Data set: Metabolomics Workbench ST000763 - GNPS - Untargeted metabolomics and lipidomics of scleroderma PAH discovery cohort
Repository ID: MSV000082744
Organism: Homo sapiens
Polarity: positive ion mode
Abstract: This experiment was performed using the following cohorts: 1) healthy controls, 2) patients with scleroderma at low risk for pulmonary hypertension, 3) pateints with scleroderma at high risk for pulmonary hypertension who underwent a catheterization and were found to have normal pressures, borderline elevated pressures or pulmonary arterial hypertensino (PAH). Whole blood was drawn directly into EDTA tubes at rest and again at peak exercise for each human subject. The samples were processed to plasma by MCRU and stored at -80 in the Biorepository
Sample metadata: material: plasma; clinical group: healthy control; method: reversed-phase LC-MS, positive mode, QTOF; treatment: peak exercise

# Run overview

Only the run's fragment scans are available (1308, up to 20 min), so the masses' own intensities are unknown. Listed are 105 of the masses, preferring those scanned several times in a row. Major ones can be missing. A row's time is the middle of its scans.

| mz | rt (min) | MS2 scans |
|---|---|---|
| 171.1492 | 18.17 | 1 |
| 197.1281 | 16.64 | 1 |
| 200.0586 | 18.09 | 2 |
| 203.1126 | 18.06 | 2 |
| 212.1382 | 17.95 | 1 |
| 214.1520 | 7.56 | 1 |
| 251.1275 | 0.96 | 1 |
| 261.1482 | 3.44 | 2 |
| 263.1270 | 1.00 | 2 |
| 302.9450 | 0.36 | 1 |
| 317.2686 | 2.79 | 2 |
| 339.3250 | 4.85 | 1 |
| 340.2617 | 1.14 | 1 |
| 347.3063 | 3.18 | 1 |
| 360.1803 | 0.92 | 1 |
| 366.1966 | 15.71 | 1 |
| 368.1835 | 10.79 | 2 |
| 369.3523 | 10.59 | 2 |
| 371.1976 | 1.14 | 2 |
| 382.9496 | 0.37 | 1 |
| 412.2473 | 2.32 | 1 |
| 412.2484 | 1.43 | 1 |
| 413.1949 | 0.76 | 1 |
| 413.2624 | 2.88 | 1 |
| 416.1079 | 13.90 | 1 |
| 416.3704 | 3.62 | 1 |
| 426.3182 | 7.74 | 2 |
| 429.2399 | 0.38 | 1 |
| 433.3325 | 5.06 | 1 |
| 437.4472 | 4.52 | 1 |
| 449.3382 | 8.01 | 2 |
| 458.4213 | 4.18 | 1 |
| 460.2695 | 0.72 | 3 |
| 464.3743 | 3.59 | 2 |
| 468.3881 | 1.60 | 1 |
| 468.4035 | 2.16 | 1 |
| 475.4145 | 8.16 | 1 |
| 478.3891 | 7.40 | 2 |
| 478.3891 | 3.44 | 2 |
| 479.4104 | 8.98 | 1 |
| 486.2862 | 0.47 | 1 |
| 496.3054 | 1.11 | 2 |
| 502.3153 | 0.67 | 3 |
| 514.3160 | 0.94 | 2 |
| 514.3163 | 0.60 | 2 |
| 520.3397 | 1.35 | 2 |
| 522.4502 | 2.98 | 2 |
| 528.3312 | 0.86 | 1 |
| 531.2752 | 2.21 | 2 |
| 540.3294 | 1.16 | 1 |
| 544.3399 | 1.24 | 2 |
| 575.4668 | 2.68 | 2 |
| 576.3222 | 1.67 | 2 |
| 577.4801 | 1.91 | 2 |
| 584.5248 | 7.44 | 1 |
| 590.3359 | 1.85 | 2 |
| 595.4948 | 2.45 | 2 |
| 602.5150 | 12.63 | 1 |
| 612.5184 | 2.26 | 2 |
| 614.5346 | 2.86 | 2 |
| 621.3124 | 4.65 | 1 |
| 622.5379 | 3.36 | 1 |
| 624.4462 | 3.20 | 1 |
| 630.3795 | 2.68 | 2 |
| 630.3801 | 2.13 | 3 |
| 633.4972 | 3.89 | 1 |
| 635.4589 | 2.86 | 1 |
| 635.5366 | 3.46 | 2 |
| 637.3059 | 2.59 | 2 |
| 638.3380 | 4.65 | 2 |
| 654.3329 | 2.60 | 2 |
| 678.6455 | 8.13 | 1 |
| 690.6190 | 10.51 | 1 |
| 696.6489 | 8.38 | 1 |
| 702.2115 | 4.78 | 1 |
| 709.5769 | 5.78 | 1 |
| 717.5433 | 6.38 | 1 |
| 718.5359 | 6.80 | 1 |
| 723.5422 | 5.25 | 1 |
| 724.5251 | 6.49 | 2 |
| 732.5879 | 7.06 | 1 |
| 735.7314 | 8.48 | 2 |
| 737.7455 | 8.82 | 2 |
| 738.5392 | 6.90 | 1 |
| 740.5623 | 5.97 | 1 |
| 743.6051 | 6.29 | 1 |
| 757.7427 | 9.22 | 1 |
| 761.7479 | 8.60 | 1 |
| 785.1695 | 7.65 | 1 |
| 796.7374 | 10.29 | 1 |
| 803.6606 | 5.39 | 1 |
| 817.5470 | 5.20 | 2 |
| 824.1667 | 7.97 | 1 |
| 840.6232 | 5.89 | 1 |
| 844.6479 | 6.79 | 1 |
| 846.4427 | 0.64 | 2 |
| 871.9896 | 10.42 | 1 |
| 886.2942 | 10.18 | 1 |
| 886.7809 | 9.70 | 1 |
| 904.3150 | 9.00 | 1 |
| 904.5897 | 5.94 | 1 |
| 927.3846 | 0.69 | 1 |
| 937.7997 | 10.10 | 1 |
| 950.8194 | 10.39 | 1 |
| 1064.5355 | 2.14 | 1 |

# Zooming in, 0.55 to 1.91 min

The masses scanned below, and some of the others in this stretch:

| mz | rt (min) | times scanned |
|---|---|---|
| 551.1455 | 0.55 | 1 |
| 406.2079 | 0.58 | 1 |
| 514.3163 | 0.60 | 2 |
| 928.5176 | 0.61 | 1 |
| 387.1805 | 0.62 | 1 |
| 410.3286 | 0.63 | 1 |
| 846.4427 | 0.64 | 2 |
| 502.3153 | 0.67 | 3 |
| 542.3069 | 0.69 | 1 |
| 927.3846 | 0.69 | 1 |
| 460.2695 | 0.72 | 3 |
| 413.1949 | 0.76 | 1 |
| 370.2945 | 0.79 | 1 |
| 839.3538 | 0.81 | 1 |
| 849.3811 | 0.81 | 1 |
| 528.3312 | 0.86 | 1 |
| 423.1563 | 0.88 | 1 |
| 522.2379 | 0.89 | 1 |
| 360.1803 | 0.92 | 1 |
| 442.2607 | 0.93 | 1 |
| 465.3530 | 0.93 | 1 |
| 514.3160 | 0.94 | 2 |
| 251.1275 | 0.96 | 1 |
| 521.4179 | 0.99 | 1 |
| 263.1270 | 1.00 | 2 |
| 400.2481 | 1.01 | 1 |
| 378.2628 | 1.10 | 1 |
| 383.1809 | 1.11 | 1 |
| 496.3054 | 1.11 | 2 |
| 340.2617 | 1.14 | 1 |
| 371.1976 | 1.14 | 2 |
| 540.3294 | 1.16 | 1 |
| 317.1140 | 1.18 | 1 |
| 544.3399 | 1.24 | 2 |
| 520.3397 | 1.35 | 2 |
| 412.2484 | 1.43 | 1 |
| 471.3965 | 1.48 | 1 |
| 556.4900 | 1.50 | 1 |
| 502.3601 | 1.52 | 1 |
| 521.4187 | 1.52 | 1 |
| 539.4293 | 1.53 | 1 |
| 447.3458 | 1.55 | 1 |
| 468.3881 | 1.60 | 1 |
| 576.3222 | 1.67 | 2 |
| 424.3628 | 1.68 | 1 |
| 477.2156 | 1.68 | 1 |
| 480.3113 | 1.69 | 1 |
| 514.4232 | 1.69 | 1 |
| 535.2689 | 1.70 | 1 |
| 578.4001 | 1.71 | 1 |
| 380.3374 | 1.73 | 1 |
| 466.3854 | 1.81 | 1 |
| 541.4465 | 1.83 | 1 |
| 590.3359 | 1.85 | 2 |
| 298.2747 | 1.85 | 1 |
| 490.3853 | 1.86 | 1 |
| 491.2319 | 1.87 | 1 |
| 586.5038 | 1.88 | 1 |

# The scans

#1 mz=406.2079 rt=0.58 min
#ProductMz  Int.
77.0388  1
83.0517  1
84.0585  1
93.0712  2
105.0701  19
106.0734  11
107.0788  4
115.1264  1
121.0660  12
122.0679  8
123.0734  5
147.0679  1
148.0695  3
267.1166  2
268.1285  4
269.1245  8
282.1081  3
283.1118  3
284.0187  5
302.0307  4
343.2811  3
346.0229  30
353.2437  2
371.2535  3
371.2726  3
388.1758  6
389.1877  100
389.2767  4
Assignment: By mass alone: 121.0660 C8H9O+, 105.0701 C8H9+.

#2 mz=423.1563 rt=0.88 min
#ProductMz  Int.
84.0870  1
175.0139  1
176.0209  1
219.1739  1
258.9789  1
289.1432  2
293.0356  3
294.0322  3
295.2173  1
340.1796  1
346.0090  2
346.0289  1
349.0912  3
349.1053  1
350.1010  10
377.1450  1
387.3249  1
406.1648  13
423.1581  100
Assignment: The ion is C23H28KO5+. Another ion of the same compound would help confirm this.

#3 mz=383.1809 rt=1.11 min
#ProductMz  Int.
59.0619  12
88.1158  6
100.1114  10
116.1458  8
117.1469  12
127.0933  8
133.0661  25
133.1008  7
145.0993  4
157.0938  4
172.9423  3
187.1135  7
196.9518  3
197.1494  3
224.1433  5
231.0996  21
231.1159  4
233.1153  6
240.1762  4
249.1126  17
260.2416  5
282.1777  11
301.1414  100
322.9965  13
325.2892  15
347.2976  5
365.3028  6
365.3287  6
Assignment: By mass alone: 133.1008 C10H13+, 100.1114 C6H14N+.

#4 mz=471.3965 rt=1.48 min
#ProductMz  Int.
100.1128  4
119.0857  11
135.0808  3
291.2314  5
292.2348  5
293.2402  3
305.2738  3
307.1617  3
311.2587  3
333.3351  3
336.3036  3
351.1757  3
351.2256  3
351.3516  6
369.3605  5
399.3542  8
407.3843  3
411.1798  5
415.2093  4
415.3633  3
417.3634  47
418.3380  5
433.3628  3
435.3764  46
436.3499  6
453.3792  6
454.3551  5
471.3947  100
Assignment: Losses from the precursor: 2 H2O to 435.3764. By mass alone: 119.0857 C9H11+, 100.1128 C6H14N+. Tentative formulas, best first: C28H56O3P+, score 0.10.

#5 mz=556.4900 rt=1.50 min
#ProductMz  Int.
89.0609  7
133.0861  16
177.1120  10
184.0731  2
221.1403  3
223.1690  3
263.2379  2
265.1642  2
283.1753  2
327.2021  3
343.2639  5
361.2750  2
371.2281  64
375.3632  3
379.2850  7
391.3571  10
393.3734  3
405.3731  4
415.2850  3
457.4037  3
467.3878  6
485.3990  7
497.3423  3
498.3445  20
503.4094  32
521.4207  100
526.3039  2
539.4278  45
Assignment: Ion formula probably C33H66NO5+. The call may need more than this one scan. Some main peaks are unassigned, so the spectrum may be mixed.

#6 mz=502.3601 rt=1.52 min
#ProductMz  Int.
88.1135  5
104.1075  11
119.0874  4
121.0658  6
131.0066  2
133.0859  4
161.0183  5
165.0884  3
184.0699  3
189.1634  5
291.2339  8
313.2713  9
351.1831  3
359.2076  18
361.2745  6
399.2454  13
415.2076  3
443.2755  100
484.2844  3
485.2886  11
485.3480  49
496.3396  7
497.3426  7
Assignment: By mass alone: 121.0658 C8H9O+, 104.1075 C5H14NO+.

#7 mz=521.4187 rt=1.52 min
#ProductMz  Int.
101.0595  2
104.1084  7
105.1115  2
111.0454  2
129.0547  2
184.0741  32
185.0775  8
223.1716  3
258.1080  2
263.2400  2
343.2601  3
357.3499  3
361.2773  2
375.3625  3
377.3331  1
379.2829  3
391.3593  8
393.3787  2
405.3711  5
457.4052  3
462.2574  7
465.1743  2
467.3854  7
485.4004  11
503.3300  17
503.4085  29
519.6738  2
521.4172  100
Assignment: Losses from the precursor: H2O to 503.4085, 2 H2O to 485.4004.

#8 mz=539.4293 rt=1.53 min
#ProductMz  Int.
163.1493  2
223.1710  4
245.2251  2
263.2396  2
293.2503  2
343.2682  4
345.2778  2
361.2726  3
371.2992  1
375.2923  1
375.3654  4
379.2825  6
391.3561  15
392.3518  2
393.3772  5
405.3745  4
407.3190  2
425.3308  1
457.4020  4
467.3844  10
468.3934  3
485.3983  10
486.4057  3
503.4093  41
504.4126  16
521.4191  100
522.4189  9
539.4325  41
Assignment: Ion C32H59O6+, likely [M+H]+ of C32H58O6; structure open. Estimated probability 0.73.
Peak formulas, by exact mass: 539.4325: C32H59O6+ (precursor); 521.4191: C32H57O5+ loss of H2O; 503.4093: C32H55O4+ loss of 2 H2O; 485.3983: C32H53O3+ loss of 3 H2O; 405.3745: C27H49O2+; 391.3561: C26H47O2+; 375.3654: C26H47O+
Chance of each structure for C32H58O6 [M+H]+: 13,20-dioxodotriacontanedioic acid, O=C(O)CCCCCCCCCCCC(=O)CCCCCCC(=O)CCCCCCCCCCCC(=O)O, p=11%; none of these, p=89%

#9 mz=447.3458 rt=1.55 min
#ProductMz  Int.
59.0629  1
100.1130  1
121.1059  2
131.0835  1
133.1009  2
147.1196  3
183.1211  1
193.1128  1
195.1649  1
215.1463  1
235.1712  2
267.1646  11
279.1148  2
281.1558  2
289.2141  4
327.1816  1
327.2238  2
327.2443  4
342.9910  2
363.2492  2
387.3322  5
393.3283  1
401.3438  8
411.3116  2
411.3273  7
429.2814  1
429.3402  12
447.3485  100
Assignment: Ion formula probably C28H47O4+.

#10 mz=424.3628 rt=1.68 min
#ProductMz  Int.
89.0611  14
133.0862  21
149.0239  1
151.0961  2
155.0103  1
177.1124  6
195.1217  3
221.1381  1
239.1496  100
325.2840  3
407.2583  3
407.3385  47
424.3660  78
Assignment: Likely Laureth-5, CCCCCCCCCCCCOCCOCCOCCOCCOCCO or a close isomer (C22H46O6, [M+NH4]+). Estimated probability 0.78. Class: Organooxygen compounds.
Peak formulas, by exact mass: 424.3660: C22H50NO6+ (precursor); 407.3385: C22H47O6+ loss of NH3; 239.1496: C10H23O6+

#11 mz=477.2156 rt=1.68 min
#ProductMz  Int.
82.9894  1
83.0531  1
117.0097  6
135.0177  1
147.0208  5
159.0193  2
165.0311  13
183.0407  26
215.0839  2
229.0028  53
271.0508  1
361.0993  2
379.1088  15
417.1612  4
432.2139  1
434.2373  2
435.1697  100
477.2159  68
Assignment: Ion formula probably C22H39O7P2+. Estimated probability 0.74.
Peak formulas, by exact mass: 477.2159: C22H39O7P2+ (precursor); 435.1697: C19H33O7P2+ loss of C3H6; 379.1088: C15H25O7P2+ loss of C7H14; 229.0028: C5H11O6P2+; 165.0311: C5H10O4P+; 147.0208: C5H8O3P+

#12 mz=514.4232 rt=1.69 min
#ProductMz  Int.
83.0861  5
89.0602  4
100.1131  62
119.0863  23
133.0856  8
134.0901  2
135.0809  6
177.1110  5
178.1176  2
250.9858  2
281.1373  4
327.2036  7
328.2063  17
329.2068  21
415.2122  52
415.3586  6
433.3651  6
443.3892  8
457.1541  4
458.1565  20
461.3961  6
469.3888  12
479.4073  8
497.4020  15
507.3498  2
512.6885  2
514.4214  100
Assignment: By mass alone: 119.0863 C9H11+, 100.1131 C6H14N+, 89.0602 C4H9O2+, 83.0861 C6H11+.

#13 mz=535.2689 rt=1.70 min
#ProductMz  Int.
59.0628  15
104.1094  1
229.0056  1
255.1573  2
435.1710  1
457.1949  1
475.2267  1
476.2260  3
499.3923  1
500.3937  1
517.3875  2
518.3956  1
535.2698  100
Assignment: Ion formula probably C30H40NaO7+. This scan alone may not settle the call.

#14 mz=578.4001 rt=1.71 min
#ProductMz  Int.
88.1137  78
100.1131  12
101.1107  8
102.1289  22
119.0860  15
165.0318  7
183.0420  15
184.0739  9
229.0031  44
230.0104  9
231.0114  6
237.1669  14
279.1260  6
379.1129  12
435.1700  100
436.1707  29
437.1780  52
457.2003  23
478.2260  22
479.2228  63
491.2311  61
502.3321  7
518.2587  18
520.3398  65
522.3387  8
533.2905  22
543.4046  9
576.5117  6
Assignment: By mass alone: 119.0860 C9H11+, 102.1289 C6H16N+, 100.1131 C6H14N+.

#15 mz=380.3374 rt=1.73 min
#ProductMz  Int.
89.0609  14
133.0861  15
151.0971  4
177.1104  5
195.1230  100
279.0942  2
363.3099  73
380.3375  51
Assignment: Likely 3,6,9,12-Tetraoxatetracosan-1-ol, CCCCCCCCCCCCOCCOCCOCCOCCO or a close isomer (C20H42O5, [M+NH4]+). Estimated probability 0.79.
Peak formulas, by exact mass: 380.3375: C20H46NO5+ (precursor); 363.3099: C20H43O5+ loss of NH3; 195.1230: C8H19O5+; 151.0971: C6H15O4+

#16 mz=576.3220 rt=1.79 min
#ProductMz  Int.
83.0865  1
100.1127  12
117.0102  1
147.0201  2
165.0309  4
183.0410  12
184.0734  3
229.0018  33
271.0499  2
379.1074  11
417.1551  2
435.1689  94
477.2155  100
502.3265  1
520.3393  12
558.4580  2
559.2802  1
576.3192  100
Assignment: By mass alone: 100.1127 C6H14N+. Tentative formulas, best first: C28H52NO7P2+, score 0.26.

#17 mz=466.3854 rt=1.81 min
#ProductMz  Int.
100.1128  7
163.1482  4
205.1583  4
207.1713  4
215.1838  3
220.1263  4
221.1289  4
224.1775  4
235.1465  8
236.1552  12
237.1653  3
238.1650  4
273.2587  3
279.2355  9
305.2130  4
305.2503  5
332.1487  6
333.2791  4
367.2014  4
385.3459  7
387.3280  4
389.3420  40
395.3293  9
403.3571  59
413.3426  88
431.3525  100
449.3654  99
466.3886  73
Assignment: Tentatively the lipid FA 28:4;O2 (C28H48O4, [M+NH4]+). Estimated probability 0.58.
Peak formulas, by exact mass: 466.3886: C28H52NO4+ (precursor); 449.3654: C28H49O4+ loss of NH3; 431.3525: C28H47O3+ loss of H2O + NH3; 413.3426: C28H45O2+ loss of 2 H2O + NH3; 403.3571: C27H47O2+ loss of CH5NO2; 389.3420: C26H45O2+ loss of C2H7NO2; 387.3280: C26H43O2+; 385.3459: C27H45O+; 333.2791: C22H37O2+; 236.1552: C18H20+•; 163.1482: C12H19+

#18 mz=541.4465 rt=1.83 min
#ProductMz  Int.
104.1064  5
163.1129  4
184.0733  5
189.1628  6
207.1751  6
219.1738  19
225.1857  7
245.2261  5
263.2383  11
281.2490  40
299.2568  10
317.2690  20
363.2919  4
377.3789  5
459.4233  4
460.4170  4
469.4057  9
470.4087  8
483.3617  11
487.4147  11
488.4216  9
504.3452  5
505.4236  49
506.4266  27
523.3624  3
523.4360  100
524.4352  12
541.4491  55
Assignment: Ion formula probably C32H61O6+. This scan alone may not settle the call. Estimated probability 0.75.
Peak formulas, by exact mass: 541.4491: C32H61O6+ (precursor); 523.4360: C32H59O5+ loss of H2O; 505.4236: C32H57O4+ loss of 2 H2O; 487.4147: C32H55O3+ loss of 3 H2O; 469.4057: C32H53O2+; 377.3789: C26H49O+; 317.2690: C18H37O4+; 281.2490: C18H33O2+; 263.2383: C18H31O+; 245.2261: C18H29+; 225.1857: C14H25O2+; 219.1738: C15H23O+; 207.1751: C14H23O+

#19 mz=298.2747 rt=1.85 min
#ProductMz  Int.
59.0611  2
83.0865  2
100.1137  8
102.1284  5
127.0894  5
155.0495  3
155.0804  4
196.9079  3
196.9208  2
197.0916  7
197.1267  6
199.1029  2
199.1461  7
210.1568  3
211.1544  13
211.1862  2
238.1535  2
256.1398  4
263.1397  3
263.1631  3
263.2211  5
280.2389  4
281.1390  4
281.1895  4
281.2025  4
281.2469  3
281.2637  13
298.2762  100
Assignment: Ion formula probably C18H36NO2+.

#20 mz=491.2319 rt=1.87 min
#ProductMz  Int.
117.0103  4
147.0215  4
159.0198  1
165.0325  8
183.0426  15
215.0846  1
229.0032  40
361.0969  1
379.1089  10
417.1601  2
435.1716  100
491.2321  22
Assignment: Ion formula probably C23H41O7P2+. Estimated probability 0.59. Class: Benzene and substituted derivatives.
Peak formulas, by exact mass: 491.2321: C23H41O7P2+ (precursor); 435.1716: C19H33O7P2+ loss of C4H8; 379.1089: C15H25O7P2+; 229.0032: C5H11O6P2+; 165.0325: C5H10O4P+; 147.0215: C5H8O3P+

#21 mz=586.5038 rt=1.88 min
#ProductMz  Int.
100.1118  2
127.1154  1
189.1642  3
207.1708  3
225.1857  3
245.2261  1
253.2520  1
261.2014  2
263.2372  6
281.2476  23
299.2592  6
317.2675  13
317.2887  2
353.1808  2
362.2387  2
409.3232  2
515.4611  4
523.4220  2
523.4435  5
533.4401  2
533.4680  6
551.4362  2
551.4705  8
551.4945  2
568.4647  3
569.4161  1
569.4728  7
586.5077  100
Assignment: Losses from the precursor: H2O + NH3 to 551.4705. Tentative formulas, best first: C34H68NO6+, score 0.70. Under C34H68NO6+: assigned ions: 551.4705 C34H63O5+, 317.2675 C18H37O4+, 299.2592 C18H35O3+, 281.2476 C18H33O2+, 263.2372 C18H31O+, 253.2520 C17H33O+, 245.2261 C18H29+, 225.1857 C14H25O2+, 189.1642 C14H21+.

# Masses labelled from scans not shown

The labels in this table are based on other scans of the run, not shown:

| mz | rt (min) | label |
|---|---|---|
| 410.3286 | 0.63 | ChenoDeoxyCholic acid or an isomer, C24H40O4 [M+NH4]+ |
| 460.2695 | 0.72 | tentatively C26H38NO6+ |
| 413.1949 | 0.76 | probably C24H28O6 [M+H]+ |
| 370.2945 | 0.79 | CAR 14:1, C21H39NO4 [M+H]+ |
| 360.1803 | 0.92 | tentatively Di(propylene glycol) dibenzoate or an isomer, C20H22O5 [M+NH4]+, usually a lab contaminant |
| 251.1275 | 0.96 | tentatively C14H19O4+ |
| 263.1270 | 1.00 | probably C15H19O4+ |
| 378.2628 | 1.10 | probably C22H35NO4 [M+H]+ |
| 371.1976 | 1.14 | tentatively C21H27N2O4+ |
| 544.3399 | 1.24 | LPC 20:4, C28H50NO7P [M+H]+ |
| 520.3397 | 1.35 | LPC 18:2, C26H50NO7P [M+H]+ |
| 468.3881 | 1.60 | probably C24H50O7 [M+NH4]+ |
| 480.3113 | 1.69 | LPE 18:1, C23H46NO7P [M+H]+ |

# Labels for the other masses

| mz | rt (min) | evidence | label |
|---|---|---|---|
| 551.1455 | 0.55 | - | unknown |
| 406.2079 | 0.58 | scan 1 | unknown |
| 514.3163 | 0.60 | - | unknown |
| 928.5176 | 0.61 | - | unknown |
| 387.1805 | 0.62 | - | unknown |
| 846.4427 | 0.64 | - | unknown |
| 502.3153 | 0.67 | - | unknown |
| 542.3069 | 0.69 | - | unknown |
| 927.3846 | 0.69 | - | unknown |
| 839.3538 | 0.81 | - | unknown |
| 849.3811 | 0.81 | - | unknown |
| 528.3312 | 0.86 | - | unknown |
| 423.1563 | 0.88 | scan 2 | probably C23H28KO5+ |
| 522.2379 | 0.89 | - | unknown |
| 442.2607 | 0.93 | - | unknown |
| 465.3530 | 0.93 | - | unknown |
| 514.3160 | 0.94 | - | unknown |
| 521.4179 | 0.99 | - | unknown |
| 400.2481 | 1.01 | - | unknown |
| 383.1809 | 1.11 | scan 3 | unknown |
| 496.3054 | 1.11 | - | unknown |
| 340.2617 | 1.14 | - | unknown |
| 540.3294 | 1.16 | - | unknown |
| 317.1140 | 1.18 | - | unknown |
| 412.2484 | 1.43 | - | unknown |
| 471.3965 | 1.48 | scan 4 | unknown |
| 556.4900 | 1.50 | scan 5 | tentatively C33H66NO5+ (the spectrum may be mixed) |
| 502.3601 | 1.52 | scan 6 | unknown |
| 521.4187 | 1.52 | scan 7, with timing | probably [M+H-H2O]+ of the molecule that gives 539.4293 (C32H58O6) |
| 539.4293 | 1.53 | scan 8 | probably C32H58O6 [M+H]+ |
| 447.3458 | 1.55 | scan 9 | tentatively C28H47O4+ |
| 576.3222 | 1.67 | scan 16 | unknown |
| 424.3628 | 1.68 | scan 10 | likely Laureth-5 or an isomer, C22H46O6 [M+NH4]+, usually a lab contaminant |
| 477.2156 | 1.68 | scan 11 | tentatively C22H39O7P2+ |
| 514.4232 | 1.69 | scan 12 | unknown |
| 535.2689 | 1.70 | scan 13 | tentatively C30H40NaO7+ |
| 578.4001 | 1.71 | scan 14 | unknown |
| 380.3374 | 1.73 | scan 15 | likely 3,6,9,12-Tetraoxatetracosan-1-ol or an isomer, C20H42O5 [M+NH4]+, usually a lab contaminant |
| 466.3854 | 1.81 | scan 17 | tentatively FA 28:4;O2, C28H48O4 [M+NH4]+ |
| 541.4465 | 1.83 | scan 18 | tentatively C32H61O6+ |
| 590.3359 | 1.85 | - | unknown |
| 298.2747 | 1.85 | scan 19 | tentatively C18H36NO2+ |
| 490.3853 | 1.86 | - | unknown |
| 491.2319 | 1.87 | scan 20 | tentatively C23H41O7P2+ |
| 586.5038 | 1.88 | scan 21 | unknown |

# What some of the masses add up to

- At 1.53 min, 2 masses probably come from one molecule, C32H58O6: 539.4293 [M+H]+ and 521.4187 [M+H-H2O]+.